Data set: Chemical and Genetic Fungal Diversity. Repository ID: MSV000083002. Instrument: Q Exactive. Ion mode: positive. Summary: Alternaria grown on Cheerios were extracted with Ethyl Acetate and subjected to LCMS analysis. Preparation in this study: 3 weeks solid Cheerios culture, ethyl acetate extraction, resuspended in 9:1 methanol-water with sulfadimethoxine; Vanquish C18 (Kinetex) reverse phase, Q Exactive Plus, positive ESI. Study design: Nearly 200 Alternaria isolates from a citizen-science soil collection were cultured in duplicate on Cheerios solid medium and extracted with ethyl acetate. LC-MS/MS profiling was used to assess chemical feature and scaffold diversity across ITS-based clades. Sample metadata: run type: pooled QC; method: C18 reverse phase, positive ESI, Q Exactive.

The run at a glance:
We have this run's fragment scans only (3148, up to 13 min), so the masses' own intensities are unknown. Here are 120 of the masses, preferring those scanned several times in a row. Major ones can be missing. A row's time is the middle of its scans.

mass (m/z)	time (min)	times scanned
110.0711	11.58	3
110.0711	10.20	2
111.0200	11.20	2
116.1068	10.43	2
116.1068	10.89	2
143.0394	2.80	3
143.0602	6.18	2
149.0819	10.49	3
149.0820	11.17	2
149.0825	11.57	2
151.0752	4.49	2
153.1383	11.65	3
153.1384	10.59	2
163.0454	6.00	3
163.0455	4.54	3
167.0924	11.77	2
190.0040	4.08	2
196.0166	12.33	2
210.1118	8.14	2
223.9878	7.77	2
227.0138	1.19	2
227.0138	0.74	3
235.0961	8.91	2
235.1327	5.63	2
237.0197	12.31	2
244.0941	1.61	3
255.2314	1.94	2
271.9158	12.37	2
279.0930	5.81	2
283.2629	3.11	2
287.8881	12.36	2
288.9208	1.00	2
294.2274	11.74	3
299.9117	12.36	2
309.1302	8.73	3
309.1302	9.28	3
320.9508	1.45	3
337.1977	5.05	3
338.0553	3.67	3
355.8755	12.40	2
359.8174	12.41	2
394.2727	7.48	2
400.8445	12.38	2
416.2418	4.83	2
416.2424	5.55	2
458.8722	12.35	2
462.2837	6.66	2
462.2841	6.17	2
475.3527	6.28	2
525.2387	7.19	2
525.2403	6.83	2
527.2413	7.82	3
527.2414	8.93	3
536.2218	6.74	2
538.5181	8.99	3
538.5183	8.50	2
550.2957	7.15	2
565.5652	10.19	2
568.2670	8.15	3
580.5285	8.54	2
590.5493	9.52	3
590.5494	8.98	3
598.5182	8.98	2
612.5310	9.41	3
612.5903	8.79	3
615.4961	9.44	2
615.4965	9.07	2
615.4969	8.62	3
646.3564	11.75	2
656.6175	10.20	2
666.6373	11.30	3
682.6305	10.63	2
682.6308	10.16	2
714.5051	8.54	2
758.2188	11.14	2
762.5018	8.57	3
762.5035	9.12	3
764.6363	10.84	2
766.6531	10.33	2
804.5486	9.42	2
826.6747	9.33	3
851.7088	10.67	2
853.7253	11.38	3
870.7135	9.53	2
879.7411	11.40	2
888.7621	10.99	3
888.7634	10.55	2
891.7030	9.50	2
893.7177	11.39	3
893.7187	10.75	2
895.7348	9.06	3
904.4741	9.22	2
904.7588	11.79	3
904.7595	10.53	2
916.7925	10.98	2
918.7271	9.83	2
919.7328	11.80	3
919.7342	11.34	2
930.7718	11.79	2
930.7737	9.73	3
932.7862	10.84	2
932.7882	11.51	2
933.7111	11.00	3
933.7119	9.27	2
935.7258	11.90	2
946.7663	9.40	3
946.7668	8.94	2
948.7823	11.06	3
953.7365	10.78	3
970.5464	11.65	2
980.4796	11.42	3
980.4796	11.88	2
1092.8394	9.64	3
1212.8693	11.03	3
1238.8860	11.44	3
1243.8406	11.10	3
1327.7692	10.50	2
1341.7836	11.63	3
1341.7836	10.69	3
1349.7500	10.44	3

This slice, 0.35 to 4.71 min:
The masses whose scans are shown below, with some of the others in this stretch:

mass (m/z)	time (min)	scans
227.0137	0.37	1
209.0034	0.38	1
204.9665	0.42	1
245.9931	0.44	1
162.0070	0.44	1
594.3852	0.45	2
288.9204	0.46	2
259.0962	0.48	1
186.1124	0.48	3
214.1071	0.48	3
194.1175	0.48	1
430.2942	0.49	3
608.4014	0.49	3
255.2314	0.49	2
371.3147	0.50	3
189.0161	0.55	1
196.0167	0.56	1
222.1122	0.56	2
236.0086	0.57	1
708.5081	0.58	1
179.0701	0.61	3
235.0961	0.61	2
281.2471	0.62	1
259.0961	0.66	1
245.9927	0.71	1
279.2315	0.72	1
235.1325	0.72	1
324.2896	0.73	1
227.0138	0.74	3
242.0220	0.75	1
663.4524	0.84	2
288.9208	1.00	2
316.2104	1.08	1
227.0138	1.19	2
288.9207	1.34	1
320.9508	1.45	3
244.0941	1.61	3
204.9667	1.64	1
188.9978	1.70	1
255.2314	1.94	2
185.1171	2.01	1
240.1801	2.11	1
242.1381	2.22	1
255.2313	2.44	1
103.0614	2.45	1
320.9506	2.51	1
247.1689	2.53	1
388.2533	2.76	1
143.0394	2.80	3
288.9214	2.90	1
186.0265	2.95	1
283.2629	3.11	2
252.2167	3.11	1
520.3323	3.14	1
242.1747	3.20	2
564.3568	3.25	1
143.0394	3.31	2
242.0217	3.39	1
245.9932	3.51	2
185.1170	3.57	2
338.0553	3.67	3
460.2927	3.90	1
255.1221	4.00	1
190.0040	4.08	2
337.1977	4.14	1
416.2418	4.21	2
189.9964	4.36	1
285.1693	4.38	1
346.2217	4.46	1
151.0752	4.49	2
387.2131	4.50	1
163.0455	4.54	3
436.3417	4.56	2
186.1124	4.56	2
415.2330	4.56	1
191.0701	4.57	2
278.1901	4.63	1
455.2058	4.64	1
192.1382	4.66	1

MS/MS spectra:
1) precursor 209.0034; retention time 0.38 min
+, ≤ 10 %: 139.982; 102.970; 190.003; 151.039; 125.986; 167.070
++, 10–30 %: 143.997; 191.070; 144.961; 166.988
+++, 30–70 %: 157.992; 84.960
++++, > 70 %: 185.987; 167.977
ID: Likely inorganic or metal-containing ion. (p = 0.80)

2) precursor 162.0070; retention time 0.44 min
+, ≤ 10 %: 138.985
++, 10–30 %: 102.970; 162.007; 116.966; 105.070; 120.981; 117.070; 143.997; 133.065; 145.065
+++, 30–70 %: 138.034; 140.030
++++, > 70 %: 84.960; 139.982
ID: Likely inorganic or metal-containing ion. (p = 0.80)

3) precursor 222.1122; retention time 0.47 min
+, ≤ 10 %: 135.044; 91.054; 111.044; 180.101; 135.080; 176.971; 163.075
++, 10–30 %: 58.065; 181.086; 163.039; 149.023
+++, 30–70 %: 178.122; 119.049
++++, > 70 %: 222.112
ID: Ion formula C12H16NO3+; adduct and structure open. (p = 1.00).
Annotated peaks:
222.112 C12H16NO3+ (precursor)
181.086 C10H13O3+
180.101 C10H14NO2+
178.122 C11H16NO+
163.075 C10H11O2+
163.039 C9H7O3+
149.023 C8H5O3+
135.080 C9H11O+
135.044 C8H7O2+
119.049 C8H7O+
111.044 C6H7O2+
91.054 C7H7+

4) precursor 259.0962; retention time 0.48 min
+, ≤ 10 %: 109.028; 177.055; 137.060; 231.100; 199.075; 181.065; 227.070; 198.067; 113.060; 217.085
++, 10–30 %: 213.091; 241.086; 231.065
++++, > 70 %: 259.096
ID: Ion formula C15H15O4+; adduct and structure open. (p = 1.00).
Annotated peaks:
259.096 C15H15O4+ (precursor)
241.086 C15H13O3+
231.065 C13H11O4+
227.070 C14H11O3+
217.085 C13H13O3+
213.091 C14H13O2+
199.075 C13H11O2+
198.067 C13H10O2+•
181.065 C13H9O+
177.055 C10H9O3+
137.060 C8H9O2+
113.060 C6H9O2+
109.028 C6H5O2+

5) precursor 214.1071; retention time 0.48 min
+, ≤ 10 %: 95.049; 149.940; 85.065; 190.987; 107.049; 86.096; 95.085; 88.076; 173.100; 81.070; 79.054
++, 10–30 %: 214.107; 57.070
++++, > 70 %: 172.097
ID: Ion formula C10H16NO4+; adduct and structure open. (p = 1.00).
Annotated peaks:
214.107 C10H16NO4+ (precursor)
172.097 C8H14NO3+
107.049 C7H7O+
95.085 C7H11+
95.049 C6H7O+
85.065 C5H9O+
57.070 C4H9+

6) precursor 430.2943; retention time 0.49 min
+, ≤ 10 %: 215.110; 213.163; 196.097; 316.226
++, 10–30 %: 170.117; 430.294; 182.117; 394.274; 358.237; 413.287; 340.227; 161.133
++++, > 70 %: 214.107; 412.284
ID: [M+H]+ of C26H39NO4; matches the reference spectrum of Cn1c(O)c(C(=O)C2C3C(C)CC(C)CC3C=CC2C2(C)OC2C)c(O)c1C(C)CC.
Annotated peaks:
430.294 C26H40NO4+ (precursor)
412.284 C26H38NO3+
394.274 C26H36NO2+
358.237 C22H32NO3+ (*C1C=CC2CC(C)CC(C)C2C1C(=O)c1c(O)c(C(C)CC)n(C)c1O)
340.227 C22H30NO2+
316.226 C20H30NO2+
214.107 C10H16NO4+
213.163 C16H21+
196.097 C10H14NO3+ (*C(=O)c1c(O)c(C(C)CC)n(C)c1O)
182.117 C10H16NO2+
170.117 C9H16NO2+ (*c1c(O)c(C(C)CC)n(C)c1O)
161.133 C12H17+

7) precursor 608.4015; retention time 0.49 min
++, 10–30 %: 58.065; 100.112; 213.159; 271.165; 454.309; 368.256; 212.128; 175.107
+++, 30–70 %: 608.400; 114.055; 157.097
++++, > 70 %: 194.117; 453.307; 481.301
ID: C31H54N5O7+; most likely C31H53N5O7 as [M+H]+. No structure assigned. (p = 1.00).
Chance of each structure for C31H53N5O7 [M+H]+:
CCC(C)C1NC(=O)C2CCCN2C(=O)C(C(C)CC)OC(=O)CCNC(=O)C(C)N(C)C(=O)C(C(C)CC)N(C)C1=O (7%)
CCC(C)C1N=C(O)C2CCCN2C(=O)C(CC(C)C)OC(=O)CCN=C(O)C(C)N(C)C(=O)C(C(C)CC)N(C)C1=O (6%)
something else (87%)
Annotated peaks:
608.400 C31H54N5O7+ (precursor)
481.301 C24H41N4O6+
453.307 C23H41N4O5+
271.165 C13H23N2O4+
213.159 C11H21N2O2+
212.128 C11H18NO3+
194.117 C11H16NO2+
175.107 C7H15N2O3+
157.097 C7H13N2O2+
114.055 C5H8NO2+
100.112 C6H14N+
58.065 C3H8N+

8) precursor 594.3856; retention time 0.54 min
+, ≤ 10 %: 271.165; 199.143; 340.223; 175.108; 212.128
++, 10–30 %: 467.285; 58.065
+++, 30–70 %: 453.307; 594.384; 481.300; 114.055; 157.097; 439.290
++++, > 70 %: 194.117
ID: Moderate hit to Destruxin B, C1(C)C(=O)NCCC(=O)OC(CC(C)C)C(=O)N2CCCC2C(=O)NC(C(C)CC)C(=O)N(C)C(C(C)C)C(=O)N1C; C30H51N5O7 as [M+H]+. The formula is firmer than the structure.
Annotated peaks:
594.384 C30H52N5O7+ (precursor)
481.300 C24H41N4O6+
453.307 C23H41N4O5+
340.223 C17H30N3O4+
271.165 C13H23N2O4+
212.128 C11H18NO3+
199.143 C10H19N2O2+
194.117 C11H16NO2+
175.108 C7H15N2O3+
157.097 C7H13N2O2+
114.055 C5H8NO2+
58.065 C3H8N+

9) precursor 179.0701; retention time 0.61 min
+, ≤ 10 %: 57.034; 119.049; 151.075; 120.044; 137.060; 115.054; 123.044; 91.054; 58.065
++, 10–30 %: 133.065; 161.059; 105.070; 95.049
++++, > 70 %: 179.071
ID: Ion formula C10H11O3+; adduct and structure open. (p = 1.00).
Annotated peaks:
179.071 C10H11O3+ (precursor)
161.059 C10H9O2+
151.075 C9H11O2+
137.060 C8H9O2+
133.065 C9H9O+
123.044 C7H7O2+
119.049 C8H7O+
115.054 C9H7+
105.070 C8H9+
95.049 C6H7O+
91.054 C7H7+
57.034 C3H5O+

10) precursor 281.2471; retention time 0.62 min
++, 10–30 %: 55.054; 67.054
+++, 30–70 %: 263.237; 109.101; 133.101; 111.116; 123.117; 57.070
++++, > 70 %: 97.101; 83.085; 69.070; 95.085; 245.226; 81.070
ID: Ion formula C18H33O2+; adduct and structure open. (p = 1.00).
Annotated peaks:
263.237 C18H31O+
245.226 C18H29+
133.101 C10H13+
123.117 C9H15+
111.116 C8H15+
109.101 C8H13+
97.101 C7H13+
95.085 C7H11+
83.085 C6H11+
81.070 C6H9+
69.070 C5H9+
67.054 C5H7+
57.070 C4H9+
55.054 C4H7+

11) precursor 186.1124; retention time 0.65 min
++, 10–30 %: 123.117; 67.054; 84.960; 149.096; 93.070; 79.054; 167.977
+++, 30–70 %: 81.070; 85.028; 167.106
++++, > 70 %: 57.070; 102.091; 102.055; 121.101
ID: C9H16NO3+; most likely C9H15NO3 as [M+H]+. No structure assigned. (p = 0.92).
Chance of each structure for C9H15NO3 [M+H]+:
2-methyl-N-(3-oxobutanoyl)butanamide, CCC(C)C(=O)NC(=O)CC(C)=O (4%)
N-(3-oxobutanoyl)pentanamide, CCCCC(=O)NC(=O)CC(C)=O (3%)
CC(=O)CC(=O)NC(=O)CC(C)C (in silico) (3%)
something else (90%)
Annotated peaks:
102.091 C5H12NO+
102.055 C4H8NO2+
93.070 C7H9+
85.028 C4H5O2+
81.070 C6H9+
79.054 C6H7+
67.054 C5H7+
57.070 C4H9+

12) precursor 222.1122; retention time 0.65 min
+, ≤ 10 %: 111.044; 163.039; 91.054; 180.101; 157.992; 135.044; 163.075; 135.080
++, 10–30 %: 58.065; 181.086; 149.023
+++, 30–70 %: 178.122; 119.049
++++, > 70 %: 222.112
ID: Ion formula C12H16NO3+; adduct and structure open. (p = 1.00).
Annotated peaks:
222.112 C12H16NO3+ (precursor)
181.086 C10H13O3+
180.101 C10H14NO2+
178.122 C11H16NO+
163.075 C10H11O2+
163.039 C9H7O3+
149.023 C8H5O3+
135.080 C9H11O+
135.044 C8H7O2+
119.049 C8H7O+
111.044 C6H7O2+
91.054 C7H7+

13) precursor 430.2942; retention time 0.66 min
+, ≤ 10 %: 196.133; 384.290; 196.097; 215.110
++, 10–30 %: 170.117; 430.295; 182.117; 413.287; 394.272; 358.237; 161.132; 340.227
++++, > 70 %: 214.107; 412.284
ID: Level 2: C26H39NO4 | [M+H]+ | CCC(C)c1c(O)c(C(=O)C2C3C(C)CC(C)CC3C=CC2C2(C)OC2C)c(O)n1C.
Annotated peaks:
430.295 C26H40NO4+ (precursor)
412.284 C26H38NO3+
394.272 C26H36NO2+
384.290 C25H38NO2+
358.237 C22H32NO3+ (*C1C=CC2CC(C)CC(C)C2C1C(=O)c1c(O)c(C(C)CC)n(C)c1O)
340.227 C22H30NO2+
214.107 C10H16NO4+
196.133 C11H18NO2+
196.097 C10H14NO3+ (*C(=O)c1c(O)c(C(C)CC)n(C)c1O)
182.117 C10H16NO2+
170.117 C9H16NO2+ (*c1c(O)c(C(C)CC)n(C)c1O)
161.132 C12H17+

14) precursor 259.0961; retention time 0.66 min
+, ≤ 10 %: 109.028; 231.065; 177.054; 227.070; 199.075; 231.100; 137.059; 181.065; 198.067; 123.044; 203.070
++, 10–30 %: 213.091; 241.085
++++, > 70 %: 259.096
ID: Ion formula C15H15O4+; adduct and structure open. (p = 1.00).
Annotated peaks:
259.096 C15H15O4+ (precursor)
241.085 C15H13O3+
231.065 C13H11O4+
227.070 C14H11O3+
213.091 C14H13O2+
203.070 C12H11O3+
199.075 C13H11O2+
198.067 C13H10O2+•
181.065 C13H9O+
177.054 C10H9O3+
137.059 C8H9O2+
123.044 C7H7O2+
109.028 C6H5O2+

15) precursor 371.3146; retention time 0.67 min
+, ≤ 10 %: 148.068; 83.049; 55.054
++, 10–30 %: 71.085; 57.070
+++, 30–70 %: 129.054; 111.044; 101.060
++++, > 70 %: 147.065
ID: Di(2-ethylhexyl) adipate, C22H42O4, [M+H]+, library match (level 2). SMILES CCCCC(CC)COC(=O)CCCCC(=O)OCC(CC)CCCC.
Annotated peaks:
147.065 C6H11O4+
129.054 C6H9O3+
111.044 C6H7O2+
101.060 C5H9O2+
71.085 C5H11+
57.070 C4H9+ (*CCCC)
55.054 C4H7+

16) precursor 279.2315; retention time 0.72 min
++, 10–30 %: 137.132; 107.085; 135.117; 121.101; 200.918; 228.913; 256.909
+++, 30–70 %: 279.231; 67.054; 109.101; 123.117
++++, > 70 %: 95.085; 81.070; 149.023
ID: Ion formula C18H31O2+; adduct and structure open. May be an in-source fragment. (p = 1.00).
Annotated peaks:
279.231 C18H31O2+ (precursor)
137.132 C10H17+
135.117 C10H15+
123.117 C9H15+
121.101 C9H13+
109.101 C8H13+
107.085 C8H11+
95.085 C7H11+
81.070 C6H9+
67.054 C5H7+

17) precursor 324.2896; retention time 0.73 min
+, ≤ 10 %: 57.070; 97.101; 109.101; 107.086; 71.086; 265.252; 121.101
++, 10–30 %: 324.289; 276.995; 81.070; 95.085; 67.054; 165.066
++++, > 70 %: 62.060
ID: Lipid: NAE 18:2 (C20H37NO2, [M+H]+).
Annotated peaks:
324.289 C20H38NO2+ (precursor)
265.252 C18H33O+
121.101 C9H13+
109.101 C8H13+
107.086 C8H11+
97.101 C7H13+
95.085 C7H11+
81.070 C6H9+
71.086 C5H11+
67.054 C5H7+
62.060 C2H8NO+
57.070 C4H9+

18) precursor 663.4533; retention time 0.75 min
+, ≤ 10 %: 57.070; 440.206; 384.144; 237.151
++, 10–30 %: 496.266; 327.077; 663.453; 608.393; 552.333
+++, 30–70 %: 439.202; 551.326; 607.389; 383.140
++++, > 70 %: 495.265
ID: Neutral formula C42H63O4P ([M+H]+); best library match Tris(2,4-di-tert-butylphenyl)phosphate, SMILES CC(C)(C)c1ccc(OP(=O)(Oc2ccc(C(C)(C)C)cc2C(C)(C)C)Oc2ccc(C(C)(C)C)cc2C(C)(C)C)c(C(C)(C)C)c1.
Annotated peaks:
663.453 C42H64O4P+ (precursor)
607.389 C38H56O4P+
551.326 C34H48O4P+
495.265 C30H40O4P+
439.202 C26H32O4P+
383.140 C22H24O4P+
327.077 C18H16O4P+

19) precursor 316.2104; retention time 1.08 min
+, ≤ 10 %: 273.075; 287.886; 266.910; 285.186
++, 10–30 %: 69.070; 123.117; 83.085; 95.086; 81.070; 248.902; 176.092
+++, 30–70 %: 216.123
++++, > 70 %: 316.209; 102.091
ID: Low-mass fragments fit 123.117 C9H15+, 102.091 C5H12NO+, 95.086 C7H11+, 83.085 C6H11+, 81.070 C6H9+, 69.070 C5H9+. Formula candidates: C16H30NO5+, score 0.23. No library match.

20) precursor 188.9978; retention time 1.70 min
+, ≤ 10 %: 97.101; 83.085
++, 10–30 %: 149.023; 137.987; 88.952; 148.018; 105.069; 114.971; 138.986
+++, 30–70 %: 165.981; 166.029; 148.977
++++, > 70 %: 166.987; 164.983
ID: No formula scored well. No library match.

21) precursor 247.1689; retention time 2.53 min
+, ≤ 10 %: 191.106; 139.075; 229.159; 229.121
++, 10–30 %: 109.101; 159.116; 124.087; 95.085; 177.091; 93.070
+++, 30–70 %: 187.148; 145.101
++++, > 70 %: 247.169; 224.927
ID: Ion formula C16H23O2+; adduct and structure open. (p = 1.00).
Annotated peaks:
247.169 C16H23O2+ (precursor)
229.159 C16H21O+
191.106 C12H15O2+
187.148 C14H19+
177.091 C11H13O2+
159.116 C12H15+
145.101 C11H13+
139.075 C8H11O2+
109.101 C8H13+
95.085 C7H11+
93.070 C7H9+

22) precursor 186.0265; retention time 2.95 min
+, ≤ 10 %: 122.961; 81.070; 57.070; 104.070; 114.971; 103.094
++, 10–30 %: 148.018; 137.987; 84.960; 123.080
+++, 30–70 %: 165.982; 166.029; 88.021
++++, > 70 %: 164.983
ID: No formula scored well. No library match.

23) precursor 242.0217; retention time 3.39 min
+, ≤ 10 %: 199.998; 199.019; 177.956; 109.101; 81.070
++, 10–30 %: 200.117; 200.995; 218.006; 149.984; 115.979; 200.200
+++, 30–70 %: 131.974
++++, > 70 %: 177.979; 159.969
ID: No formula scored well. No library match.

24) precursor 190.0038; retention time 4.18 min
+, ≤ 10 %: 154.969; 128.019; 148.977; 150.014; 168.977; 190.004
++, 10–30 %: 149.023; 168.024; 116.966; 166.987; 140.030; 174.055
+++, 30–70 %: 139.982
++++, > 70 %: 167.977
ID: Likely inorganic or metal-containing ion. (p = 0.80)

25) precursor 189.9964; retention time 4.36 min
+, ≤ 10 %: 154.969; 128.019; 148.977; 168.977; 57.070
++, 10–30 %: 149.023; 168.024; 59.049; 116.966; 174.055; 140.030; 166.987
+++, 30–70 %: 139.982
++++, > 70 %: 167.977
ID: Likely inorganic or metal-containing ion. (p = 0.80)

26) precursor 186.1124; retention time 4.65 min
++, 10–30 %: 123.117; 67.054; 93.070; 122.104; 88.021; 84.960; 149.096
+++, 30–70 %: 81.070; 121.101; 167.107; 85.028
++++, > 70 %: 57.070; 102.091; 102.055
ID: C9H16NO3+; most likely C9H15NO3 as [M+H]+. No structure assigned. (p = 0.82).
Chance of each structure for C9H15NO3 [M+H]+:
CC(=O)CC(=O)NC(=O)CC(C)C (in silico) (7%)
2-methyl-N-(3-oxobutanoyl)butanamide, CCC(C)C(=O)NC(=O)CC(C)=O (6%)
N-(3-oxobutanoyl)pentanamide, CCCCC(=O)NC(=O)CC(C)=O (4%)
something else (83%)
Annotated peaks:
102.091 C5H12NO+
102.055 C4H8NO2+
93.070 C7H9+
85.028 C4H5O2+
81.070 C6H9+
67.054 C5H7+
57.070 C4H9+

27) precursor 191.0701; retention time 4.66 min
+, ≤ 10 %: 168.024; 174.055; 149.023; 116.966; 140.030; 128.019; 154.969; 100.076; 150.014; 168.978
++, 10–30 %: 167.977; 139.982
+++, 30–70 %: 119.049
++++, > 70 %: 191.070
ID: Ion formula C11H11O3+; adduct and structure open. A better scan would help confirm this.

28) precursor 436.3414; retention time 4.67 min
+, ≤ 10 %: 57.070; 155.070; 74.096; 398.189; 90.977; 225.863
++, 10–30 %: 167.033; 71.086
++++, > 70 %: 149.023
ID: C26H46NO4+; most likely C26H42O4 as [M+NH4]+. No structure assigned. (p = 0.91).
Chance of each structure for C26H42O4 [M+NH4]+:
Dinonyl phthalate, CCCCCCCCCOC(=O)c1ccccc1C(=O)OCCCCCCCCC (11%)
Octyl decyl phthalate, CCCCCCCCCCOC(=O)c1ccccc1C(=O)OCCCCCCCC (5%)
1-O-heptyl 2-O-undecyl benzene-1,2-dicarboxylate, CCCCCCCCCCCOC(=O)c1ccccc1C(=O)OCCCCCCC (4%)
bis(2-ethylheptyl) benzene-1,2-dicarboxylate, CCCCCC(CC)COC(=O)c1ccccc1C(=O)OCC(CC)CCCCC (3%)
something else (77%)
Annotated peaks:
167.033 C8H7O4+
155.070 C8H11O3+
149.023 C8H5O3+
71.086 C5H11+
57.070 C4H9+

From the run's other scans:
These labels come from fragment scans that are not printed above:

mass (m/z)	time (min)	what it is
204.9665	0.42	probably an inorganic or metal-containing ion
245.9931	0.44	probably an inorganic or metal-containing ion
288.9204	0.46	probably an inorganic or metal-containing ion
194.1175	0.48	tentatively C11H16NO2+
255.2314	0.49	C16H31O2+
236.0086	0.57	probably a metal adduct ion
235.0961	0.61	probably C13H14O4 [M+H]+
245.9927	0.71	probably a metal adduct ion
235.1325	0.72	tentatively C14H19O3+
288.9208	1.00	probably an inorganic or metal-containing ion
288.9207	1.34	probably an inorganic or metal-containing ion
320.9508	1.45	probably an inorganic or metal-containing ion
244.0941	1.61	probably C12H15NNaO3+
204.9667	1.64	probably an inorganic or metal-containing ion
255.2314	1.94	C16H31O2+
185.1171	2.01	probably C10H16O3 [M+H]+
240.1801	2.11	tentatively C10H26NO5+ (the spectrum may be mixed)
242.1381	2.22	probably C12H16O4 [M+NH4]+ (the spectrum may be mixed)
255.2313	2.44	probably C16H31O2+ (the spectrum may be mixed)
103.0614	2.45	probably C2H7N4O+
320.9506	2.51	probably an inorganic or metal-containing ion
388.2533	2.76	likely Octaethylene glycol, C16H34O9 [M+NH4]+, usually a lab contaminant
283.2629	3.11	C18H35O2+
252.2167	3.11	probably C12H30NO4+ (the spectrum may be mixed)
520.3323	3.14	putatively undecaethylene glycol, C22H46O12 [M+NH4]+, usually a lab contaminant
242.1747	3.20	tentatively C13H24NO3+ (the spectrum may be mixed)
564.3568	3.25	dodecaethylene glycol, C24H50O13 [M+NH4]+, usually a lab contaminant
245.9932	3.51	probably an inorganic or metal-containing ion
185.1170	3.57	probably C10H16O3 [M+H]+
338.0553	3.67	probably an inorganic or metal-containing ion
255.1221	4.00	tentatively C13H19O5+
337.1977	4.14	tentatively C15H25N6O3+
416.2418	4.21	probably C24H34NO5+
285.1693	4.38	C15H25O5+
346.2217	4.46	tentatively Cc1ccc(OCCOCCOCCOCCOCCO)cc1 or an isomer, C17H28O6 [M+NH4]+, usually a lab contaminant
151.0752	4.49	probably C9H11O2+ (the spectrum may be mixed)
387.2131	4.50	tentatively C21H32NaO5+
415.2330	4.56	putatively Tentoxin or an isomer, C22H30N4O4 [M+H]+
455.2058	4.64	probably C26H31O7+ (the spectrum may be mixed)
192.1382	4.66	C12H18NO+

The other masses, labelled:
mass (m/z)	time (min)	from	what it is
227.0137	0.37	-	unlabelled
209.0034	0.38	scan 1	probably an inorganic or metal-containing ion
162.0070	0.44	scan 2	probably an inorganic or metal-containing ion
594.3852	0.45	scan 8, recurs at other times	tentatively Destruxin B or an isomer, C30H51N5O7 [M+H]+ (perhaps background, or a peak's tail)
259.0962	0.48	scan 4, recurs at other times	C15H15O4+ (perhaps background, or a peak's tail)
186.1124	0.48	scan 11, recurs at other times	probably C9H15NO3 [M+H]+ (perhaps background, or a peak's tail)
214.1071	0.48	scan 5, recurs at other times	C10H16NO4+ (perhaps background, or a peak's tail)
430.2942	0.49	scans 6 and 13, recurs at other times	putatively CCC(C)c1c(O)c(C(=O)C2C3C(C)CC(C)CC3C=CC2C2(C)OC2C)c(O)n1C, C26H39NO4 [M+H]+ (perhaps background, or a peak's tail)
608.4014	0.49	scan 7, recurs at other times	probably C31H53N5O7 [M+H]+ (perhaps background, or a peak's tail)
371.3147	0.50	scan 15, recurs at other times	putatively Di(2-ethylhexyl) adipate, C22H42O4 [M+H]+, usually a lab contaminant (perhaps background, or a peak's tail)
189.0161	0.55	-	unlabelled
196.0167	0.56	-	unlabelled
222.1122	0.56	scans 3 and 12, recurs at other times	C12H16NO3+ (perhaps background, or a peak's tail)
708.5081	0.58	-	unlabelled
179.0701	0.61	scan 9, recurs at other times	C10H11O3+ (perhaps background, or a peak's tail)
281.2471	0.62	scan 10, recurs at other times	C18H33O2+ (perhaps background, or a peak's tail)
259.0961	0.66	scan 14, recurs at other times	C15H15O4+ (perhaps background, or a peak's tail)
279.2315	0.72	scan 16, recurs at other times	C18H31O2+ (perhaps background, or a peak's tail)
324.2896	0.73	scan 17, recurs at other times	NAE 18:2, C20H37NO2 [M+H]+ (perhaps background, or a peak's tail)
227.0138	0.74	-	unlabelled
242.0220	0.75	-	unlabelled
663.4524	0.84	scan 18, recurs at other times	putatively Tris(2,4-di-tert-butylphenyl)phosphate, C42H63O4P [M+H]+, usually a lab contaminant (perhaps background, or a peak's tail)
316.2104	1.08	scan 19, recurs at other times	unlabelled (perhaps background, or a peak's tail)
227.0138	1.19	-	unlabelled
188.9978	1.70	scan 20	unlabelled
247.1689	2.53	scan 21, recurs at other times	C16H23O2+ (perhaps background, or a peak's tail)
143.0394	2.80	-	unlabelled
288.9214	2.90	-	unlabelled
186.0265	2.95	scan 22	unlabelled
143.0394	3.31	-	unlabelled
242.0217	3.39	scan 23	unlabelled
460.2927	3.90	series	probably a PEG-type polymer or detergent, in a series 44.026 Da apart in neutral mass
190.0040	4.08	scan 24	probably an inorganic or metal-containing ion
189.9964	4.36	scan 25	probably an inorganic or metal-containing ion
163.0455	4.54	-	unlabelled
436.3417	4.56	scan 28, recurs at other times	probably C26H42O4 [M+NH4]+ (perhaps background, or a peak's tail)
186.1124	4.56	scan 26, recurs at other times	probably C9H15NO3 [M+H]+ (perhaps background, or a peak's tail)
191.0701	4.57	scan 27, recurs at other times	probably C11H11O3+ (perhaps background, or a peak's tail)
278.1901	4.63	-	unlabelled